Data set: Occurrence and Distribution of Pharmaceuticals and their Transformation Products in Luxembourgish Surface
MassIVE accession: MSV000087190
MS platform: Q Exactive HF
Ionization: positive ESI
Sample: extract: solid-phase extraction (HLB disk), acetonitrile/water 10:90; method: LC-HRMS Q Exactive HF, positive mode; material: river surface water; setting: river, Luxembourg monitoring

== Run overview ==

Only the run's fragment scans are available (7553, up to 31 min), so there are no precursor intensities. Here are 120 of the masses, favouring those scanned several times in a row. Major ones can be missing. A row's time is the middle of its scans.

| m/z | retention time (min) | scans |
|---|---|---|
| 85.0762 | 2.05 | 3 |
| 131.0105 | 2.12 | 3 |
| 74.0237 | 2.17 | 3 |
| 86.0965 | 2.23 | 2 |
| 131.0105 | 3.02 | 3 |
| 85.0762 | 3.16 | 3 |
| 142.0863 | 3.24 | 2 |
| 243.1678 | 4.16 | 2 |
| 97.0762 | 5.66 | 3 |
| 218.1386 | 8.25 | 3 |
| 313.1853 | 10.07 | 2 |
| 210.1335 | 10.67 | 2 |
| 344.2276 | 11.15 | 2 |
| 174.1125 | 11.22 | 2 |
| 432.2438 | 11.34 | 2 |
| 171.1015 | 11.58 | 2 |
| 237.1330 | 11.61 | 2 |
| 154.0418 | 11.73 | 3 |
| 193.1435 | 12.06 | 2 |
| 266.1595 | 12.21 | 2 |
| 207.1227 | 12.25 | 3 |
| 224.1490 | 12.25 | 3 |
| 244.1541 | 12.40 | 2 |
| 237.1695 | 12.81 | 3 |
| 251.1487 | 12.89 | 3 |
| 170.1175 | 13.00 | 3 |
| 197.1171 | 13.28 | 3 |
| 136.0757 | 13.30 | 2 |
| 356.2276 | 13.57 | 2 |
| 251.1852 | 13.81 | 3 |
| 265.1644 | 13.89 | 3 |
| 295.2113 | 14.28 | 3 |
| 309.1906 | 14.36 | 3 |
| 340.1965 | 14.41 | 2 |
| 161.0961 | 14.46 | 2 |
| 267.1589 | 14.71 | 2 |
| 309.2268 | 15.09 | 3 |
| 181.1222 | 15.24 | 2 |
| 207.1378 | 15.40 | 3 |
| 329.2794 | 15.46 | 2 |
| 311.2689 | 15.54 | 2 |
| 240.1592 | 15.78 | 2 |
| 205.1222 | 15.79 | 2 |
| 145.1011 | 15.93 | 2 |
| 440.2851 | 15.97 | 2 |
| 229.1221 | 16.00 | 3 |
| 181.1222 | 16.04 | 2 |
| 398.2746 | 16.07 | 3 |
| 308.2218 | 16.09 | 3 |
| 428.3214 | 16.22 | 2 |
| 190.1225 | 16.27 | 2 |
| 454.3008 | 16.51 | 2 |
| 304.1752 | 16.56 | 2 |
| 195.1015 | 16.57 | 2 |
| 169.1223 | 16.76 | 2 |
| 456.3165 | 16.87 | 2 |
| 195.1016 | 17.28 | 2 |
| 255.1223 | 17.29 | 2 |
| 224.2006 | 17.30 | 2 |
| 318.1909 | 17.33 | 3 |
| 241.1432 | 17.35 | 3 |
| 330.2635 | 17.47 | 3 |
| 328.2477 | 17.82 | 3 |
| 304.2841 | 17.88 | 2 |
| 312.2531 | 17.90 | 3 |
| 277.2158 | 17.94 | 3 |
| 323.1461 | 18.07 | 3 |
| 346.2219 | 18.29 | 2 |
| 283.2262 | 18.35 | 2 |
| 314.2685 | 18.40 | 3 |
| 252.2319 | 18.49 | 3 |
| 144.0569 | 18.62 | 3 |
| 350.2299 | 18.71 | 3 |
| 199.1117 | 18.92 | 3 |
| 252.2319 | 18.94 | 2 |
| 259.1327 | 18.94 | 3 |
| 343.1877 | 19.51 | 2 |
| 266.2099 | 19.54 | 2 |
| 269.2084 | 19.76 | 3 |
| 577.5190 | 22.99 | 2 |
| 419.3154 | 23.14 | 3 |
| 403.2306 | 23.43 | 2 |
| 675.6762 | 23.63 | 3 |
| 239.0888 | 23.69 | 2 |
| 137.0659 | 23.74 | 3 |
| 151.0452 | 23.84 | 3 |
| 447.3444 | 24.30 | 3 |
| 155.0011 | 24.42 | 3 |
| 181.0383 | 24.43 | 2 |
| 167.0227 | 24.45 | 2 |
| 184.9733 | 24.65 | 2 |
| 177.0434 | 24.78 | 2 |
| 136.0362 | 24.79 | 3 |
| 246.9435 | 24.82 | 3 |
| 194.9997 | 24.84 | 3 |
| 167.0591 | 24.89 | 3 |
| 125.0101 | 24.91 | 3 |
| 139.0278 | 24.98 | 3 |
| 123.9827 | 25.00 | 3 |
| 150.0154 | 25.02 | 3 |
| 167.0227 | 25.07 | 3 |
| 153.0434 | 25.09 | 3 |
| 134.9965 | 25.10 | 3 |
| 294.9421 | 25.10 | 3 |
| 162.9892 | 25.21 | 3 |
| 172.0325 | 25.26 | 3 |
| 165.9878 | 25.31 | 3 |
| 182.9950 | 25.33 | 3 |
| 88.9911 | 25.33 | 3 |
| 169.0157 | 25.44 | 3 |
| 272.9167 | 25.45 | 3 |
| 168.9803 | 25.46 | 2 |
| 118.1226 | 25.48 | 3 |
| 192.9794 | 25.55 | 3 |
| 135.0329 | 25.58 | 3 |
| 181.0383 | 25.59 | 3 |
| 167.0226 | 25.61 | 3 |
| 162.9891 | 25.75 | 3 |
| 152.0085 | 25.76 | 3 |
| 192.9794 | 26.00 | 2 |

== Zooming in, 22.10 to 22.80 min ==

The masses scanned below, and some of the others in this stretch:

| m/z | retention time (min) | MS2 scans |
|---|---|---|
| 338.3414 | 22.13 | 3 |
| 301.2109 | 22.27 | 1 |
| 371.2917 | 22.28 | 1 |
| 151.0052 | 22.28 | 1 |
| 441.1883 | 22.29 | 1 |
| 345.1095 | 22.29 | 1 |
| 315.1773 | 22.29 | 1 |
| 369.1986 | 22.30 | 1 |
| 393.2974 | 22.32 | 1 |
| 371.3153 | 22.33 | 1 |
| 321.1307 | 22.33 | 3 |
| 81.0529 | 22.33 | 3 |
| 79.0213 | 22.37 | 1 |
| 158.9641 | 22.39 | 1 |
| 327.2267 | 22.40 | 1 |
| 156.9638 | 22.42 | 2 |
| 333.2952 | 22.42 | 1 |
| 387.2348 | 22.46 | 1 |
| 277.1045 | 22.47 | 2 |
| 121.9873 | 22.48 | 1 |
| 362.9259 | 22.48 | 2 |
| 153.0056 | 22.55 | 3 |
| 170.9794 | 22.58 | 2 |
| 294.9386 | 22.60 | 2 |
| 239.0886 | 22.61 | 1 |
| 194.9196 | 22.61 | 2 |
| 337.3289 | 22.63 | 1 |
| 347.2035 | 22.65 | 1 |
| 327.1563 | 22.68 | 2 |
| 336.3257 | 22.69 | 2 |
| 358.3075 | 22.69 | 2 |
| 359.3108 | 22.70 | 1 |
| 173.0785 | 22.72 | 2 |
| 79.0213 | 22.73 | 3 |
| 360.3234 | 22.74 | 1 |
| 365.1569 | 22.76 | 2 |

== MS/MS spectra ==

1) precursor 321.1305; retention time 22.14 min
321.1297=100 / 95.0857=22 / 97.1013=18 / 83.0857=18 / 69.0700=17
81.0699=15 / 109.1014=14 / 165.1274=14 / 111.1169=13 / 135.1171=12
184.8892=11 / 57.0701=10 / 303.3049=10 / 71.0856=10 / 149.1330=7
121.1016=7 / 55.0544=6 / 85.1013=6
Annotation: Tentative formulas, best first: C21H21OS+, score 0.20. Small ions: 149.1330 C11H17+, 135.1171 C10H15+, 121.1016 C9H13+, 111.1169 C8H15+, 109.1014 C8H13+, 97.1013 C7H13+, 95.0857 C7H11+, 85.1013 C6H13+, 83.0857 C6H11+, 81.0699 C6H9+, 71.0856 C5H11+, 69.0700 C5H9+, 57.0701 C4H9+, 55.0544 C4H7+.

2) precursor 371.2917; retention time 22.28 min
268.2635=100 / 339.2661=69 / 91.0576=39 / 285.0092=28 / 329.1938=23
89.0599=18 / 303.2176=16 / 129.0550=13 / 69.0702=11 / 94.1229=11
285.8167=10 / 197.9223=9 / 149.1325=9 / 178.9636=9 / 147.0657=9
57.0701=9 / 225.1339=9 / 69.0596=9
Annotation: Precursor loses CH4O to 339.2661. Small ions: 149.1325 C11H17+, 129.0550 C6H9O3+, 89.0599 C4H9O2+, 69.0702 C5H9+, 57.0701 C4H9+. Possible markers: 89.0599 (polyethylene glycol unit).

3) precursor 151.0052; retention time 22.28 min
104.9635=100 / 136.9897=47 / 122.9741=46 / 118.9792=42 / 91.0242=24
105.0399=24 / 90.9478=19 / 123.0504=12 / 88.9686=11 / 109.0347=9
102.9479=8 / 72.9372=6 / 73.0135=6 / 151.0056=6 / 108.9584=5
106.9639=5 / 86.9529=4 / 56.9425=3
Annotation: Reads as iron adduct ion (FeC3H11O3+).

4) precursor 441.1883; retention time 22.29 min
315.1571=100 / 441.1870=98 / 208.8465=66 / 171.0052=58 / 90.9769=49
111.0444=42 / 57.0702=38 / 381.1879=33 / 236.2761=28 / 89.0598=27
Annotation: Best ion formula, uncertain: C23H30NaO7+.
Assigned peaks:
  441.1870 = C23H30NaO7+ precursor
  315.1571 = C17H24NaO4+ loss of C6H6O3
  111.0444 = C6H7O2+
  89.0598 = C4H9O2+
  57.0702 = C4H9+

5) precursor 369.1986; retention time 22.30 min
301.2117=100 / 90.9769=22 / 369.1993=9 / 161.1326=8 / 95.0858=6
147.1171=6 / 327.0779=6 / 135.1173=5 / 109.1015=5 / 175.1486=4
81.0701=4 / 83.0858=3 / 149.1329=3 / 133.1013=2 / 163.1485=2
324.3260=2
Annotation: Small ions: 161.1326 C12H17+, 147.1171 C11H15+, 135.1173 C10H15+, 95.0858 C7H11+.

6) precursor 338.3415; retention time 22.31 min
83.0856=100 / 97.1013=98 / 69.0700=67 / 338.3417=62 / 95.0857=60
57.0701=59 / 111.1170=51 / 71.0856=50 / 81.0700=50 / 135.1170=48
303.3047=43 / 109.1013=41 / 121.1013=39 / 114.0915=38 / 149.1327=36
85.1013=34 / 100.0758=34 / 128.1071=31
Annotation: C22H44NO+; most likely C22H43NO as [M+H]+. No structure assigned. Class: Fatty Acyls.
Assigned peaks:
  338.3417 = C22H44NO+ precursor
  303.3047 = C22H39+ loss of H2O + NH3
  149.1327 = C11H17+
  135.1170 = C10H15+
  128.1071 = C7H14NO+
  121.1013 = C9H13+
  114.0915 = C6H12NO+
  111.1170 = C8H15+
  109.1013 = C8H13+
  100.0758 = C5H10NO+
  97.1013 = C7H13+
  95.0857 = C7H11+
  85.1013 = C6H13+
  83.0856 = C6H11+
  81.0700 = C6H9+
  71.0856 = C5H11+
  69.0700 = C5H9+
  57.0701 = C4H9+

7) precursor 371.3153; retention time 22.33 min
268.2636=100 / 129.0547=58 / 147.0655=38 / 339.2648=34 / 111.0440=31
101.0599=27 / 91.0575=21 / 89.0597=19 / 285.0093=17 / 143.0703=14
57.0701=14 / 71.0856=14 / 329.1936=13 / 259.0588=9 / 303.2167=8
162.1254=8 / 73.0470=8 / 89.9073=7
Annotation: Composition C22H43O4+; not identified further. Class: Fatty Acyls.
Assigned peaks:
  147.0655 = C6H11O4+
  143.0703 = C7H11O3+
  129.0547 = C6H9O3+
  111.0440 = C6H7O2+
  101.0599 = C5H9O2+
  71.0856 = C5H11+
  57.0701 = C4H9+

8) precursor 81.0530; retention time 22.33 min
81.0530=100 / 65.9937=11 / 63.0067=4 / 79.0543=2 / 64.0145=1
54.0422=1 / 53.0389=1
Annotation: Unknown.

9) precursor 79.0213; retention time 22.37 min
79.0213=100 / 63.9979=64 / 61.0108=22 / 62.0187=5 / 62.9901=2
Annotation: [M+H]+ of C2H6OS: Dimethyl sulfoxide, C[S+](C)[O-].
Assigned peaks:
  79.0213 = C2H7OS+ precursor
  61.0108 = C2H5S+ loss of H2O
Structure candidates for C2H6OS [M+H]+, most likely first:
  Dimethyl sulfoxide, C[S+](C)[O-] (0.90)
  other (0.10)

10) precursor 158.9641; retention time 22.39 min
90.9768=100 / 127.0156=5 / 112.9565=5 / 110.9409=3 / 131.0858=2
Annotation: Reads as salt cluster ion.

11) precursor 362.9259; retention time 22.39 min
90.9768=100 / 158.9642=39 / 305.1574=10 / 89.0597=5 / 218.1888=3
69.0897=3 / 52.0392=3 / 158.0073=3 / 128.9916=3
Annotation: Reads as salt cluster ion.

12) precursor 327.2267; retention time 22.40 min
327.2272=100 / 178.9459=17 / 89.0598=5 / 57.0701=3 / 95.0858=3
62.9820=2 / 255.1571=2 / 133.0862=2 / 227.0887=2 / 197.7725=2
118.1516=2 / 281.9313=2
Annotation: Small ions: 133.0862 C6H13O3+, 95.0858 C7H11+, 89.0598 C4H9O2+, 57.0701 C4H9+. Possible markers: 89.0598 (polyethylene glycol unit).

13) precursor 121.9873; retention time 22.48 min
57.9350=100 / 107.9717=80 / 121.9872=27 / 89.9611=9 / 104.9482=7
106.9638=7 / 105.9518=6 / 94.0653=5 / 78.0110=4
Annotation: Reads as inorganic or metal-containing ion.

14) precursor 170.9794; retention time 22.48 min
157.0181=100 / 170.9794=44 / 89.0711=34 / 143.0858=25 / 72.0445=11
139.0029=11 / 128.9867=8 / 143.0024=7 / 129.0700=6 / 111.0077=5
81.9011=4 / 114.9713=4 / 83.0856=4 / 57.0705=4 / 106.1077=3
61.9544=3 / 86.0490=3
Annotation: Unknown.

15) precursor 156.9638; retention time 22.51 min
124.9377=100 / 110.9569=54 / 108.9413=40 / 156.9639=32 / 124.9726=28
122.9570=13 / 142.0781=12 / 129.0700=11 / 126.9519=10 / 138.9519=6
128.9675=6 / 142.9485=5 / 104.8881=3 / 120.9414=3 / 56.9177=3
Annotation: Reads as inorganic or metal-containing ion.

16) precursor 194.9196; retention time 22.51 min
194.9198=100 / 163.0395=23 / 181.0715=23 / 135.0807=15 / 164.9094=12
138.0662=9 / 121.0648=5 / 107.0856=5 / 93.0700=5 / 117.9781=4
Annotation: Precursor loses CH2O to 164.9094.

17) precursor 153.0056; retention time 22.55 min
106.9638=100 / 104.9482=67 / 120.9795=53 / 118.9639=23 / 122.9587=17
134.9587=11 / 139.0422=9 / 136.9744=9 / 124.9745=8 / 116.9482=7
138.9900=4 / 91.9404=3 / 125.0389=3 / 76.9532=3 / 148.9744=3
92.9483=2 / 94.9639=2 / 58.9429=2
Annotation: Reads as inorganic or metal-containing ion.

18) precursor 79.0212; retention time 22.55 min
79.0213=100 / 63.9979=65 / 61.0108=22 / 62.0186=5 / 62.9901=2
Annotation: [M+H]+ of C2H6OS: Dimethyl sulfoxide, C[S+](C)[O-].
Assigned peaks:
  79.0213 = C2H7OS+ precursor
  61.0108 = C2H5S+ loss of H2O
Structure candidates for C2H6OS [M+H]+, most likely first:
  Dimethyl sulfoxide, C[S+](C)[O-] (0.90)
  other (0.10)

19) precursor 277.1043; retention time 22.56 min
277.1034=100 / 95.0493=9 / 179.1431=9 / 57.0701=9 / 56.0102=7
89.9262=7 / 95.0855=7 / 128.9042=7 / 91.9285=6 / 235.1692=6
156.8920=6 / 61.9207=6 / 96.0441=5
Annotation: Best ion formula, uncertain: C13H18NaO5+. A better scan would help confirm this.

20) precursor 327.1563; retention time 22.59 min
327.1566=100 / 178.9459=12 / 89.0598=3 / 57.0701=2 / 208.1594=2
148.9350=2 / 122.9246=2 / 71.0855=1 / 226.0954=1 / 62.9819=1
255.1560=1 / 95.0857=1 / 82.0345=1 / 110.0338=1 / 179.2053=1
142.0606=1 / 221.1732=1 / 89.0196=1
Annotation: Best ion formula, uncertain: C18H24NaO4+. A better scan would help confirm this.

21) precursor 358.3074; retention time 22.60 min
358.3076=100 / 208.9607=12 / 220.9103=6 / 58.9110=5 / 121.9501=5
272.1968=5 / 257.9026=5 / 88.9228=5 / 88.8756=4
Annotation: Composition C22H41NNaO+; not identified further. This ion alone may not settle the call.

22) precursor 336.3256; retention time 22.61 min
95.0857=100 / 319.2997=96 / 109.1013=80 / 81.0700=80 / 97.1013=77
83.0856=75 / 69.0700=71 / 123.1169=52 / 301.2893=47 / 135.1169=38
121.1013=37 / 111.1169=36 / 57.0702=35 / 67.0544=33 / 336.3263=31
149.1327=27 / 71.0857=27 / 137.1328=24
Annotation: C22H42NO+; most likely C22H41NO as [M+H]+. No structure assigned.
Assigned peaks:
  336.3263 = C22H42NO+ precursor
  319.2997 = C22H39O+ loss of NH3
  301.2893 = C22H37+ loss of H2O + NH3
  149.1327 = C11H17+ loss of C11H25NO
  137.1328 = C10H17+ loss of C12H25NO
  135.1169 = C10H15+
  123.1169 = C9H15+
  121.1013 = C9H13+
  111.1169 = C8H15+
  109.1013 = C8H13+
  97.1013 = C7H13+
  95.0857 = C7H11+
  83.0856 = C6H11+
  81.0700 = C6H9+
  71.0857 = C5H11+
  69.0700 = C5H9+
  67.0544 = C5H7+
  57.0702 = C4H9+

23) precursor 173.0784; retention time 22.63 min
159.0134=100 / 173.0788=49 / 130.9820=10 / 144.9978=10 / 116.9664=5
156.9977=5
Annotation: Best ion formula, uncertain: C6H14NaO4+. This ion alone may not settle the call. Much of the strong signal is not assigned to this ion.

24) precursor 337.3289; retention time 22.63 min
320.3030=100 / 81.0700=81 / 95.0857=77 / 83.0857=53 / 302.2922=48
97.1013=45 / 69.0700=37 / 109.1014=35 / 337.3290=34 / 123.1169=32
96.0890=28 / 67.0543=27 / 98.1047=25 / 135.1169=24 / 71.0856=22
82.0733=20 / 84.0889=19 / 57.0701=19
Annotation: Best ion formula, uncertain: C22H42NO+. The selected precursor is its M+1 isotope peak.

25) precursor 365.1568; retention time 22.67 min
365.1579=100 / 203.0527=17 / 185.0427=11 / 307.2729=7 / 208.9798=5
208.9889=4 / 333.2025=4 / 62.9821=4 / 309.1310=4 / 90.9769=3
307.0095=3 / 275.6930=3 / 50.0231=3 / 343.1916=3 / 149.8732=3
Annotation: Best ion formula, uncertain: C17H26NaO7+.

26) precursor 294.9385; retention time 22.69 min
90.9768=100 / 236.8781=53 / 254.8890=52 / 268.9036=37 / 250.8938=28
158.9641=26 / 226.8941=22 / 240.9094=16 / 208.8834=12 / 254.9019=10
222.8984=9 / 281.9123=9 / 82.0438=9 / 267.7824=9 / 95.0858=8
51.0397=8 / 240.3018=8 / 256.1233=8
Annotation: Reads as salt cluster ion.

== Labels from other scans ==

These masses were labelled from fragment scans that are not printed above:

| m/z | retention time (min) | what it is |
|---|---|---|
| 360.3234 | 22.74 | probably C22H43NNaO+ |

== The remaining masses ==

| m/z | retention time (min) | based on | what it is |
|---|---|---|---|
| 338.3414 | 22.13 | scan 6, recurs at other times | probably C22H43NO [M+H]+ (perhaps background, or a peak's tail) |
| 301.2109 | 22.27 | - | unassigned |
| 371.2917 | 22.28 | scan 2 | unassigned |
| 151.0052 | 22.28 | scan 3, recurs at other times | probably an iron adduct ion (perhaps background, or a peak's tail) |
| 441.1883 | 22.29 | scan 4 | tentatively C23H30NaO7+ |
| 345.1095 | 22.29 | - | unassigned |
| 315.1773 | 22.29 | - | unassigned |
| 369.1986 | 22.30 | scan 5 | unassigned |
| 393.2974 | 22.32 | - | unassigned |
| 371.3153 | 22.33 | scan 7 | C22H43O4+ |
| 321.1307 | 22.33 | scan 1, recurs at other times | unassigned (perhaps background, or a peak's tail) |
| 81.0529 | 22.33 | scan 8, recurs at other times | unassigned (perhaps background, or a peak's tail) |
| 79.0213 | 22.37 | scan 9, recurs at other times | Dimethyl sulfoxide, C2H6OS [M+H]+, usually a lab contaminant (perhaps background, or a peak's tail) |
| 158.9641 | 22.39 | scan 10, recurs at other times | probably a salt cluster ion (perhaps background, or a peak's tail) |
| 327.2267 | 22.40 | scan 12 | unassigned |
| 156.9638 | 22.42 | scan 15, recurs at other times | probably an inorganic or metal-containing ion (perhaps background, or a peak's tail) |
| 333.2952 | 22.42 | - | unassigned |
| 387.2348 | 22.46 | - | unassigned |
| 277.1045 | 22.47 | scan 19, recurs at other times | tentatively C13H18NaO5+ (perhaps background, or a peak's tail) |
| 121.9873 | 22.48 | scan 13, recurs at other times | probably an inorganic or metal-containing ion (perhaps background, or a peak's tail) |
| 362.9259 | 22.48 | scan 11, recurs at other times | probably a salt cluster ion (perhaps background, or a peak's tail) |
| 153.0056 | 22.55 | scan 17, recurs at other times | probably an inorganic or metal-containing ion (perhaps background, or a peak's tail) |
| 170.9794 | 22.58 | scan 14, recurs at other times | unassigned (perhaps background, or a peak's tail) |
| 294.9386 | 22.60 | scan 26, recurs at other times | probably a salt cluster ion (perhaps background, or a peak's tail) |
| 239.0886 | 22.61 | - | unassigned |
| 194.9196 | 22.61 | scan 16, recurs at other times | unassigned (perhaps background, or a peak's tail) |
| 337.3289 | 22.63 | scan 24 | perhaps an isotope peak of C22H42NO+ |
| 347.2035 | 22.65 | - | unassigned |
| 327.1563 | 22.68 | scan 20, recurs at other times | tentatively C18H24NaO4+ (perhaps background, or a peak's tail) |
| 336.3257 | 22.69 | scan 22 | probably C22H41NO [M+H]+ |
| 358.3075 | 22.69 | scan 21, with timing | probably [M+Na]+ of the molecule that gives 336.3257 (C22H41NO) |
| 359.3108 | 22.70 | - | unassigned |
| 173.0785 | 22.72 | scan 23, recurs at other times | tentatively C6H14NaO4+ (the spectrum may be mixed) (perhaps background, or a peak's tail) |
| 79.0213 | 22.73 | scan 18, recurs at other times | Dimethyl sulfoxide, C2H6OS [M+H]+, usually a lab contaminant (perhaps background, or a peak's tail) |
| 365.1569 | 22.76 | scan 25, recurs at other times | tentatively C17H26NaO7+ (perhaps background, or a peak's tail) |

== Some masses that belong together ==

- At 22.69 min, 2 masses probably come from one molecule, C22H41NO: 336.3257 [M+H]+ and 358.3075 [M+Na]+.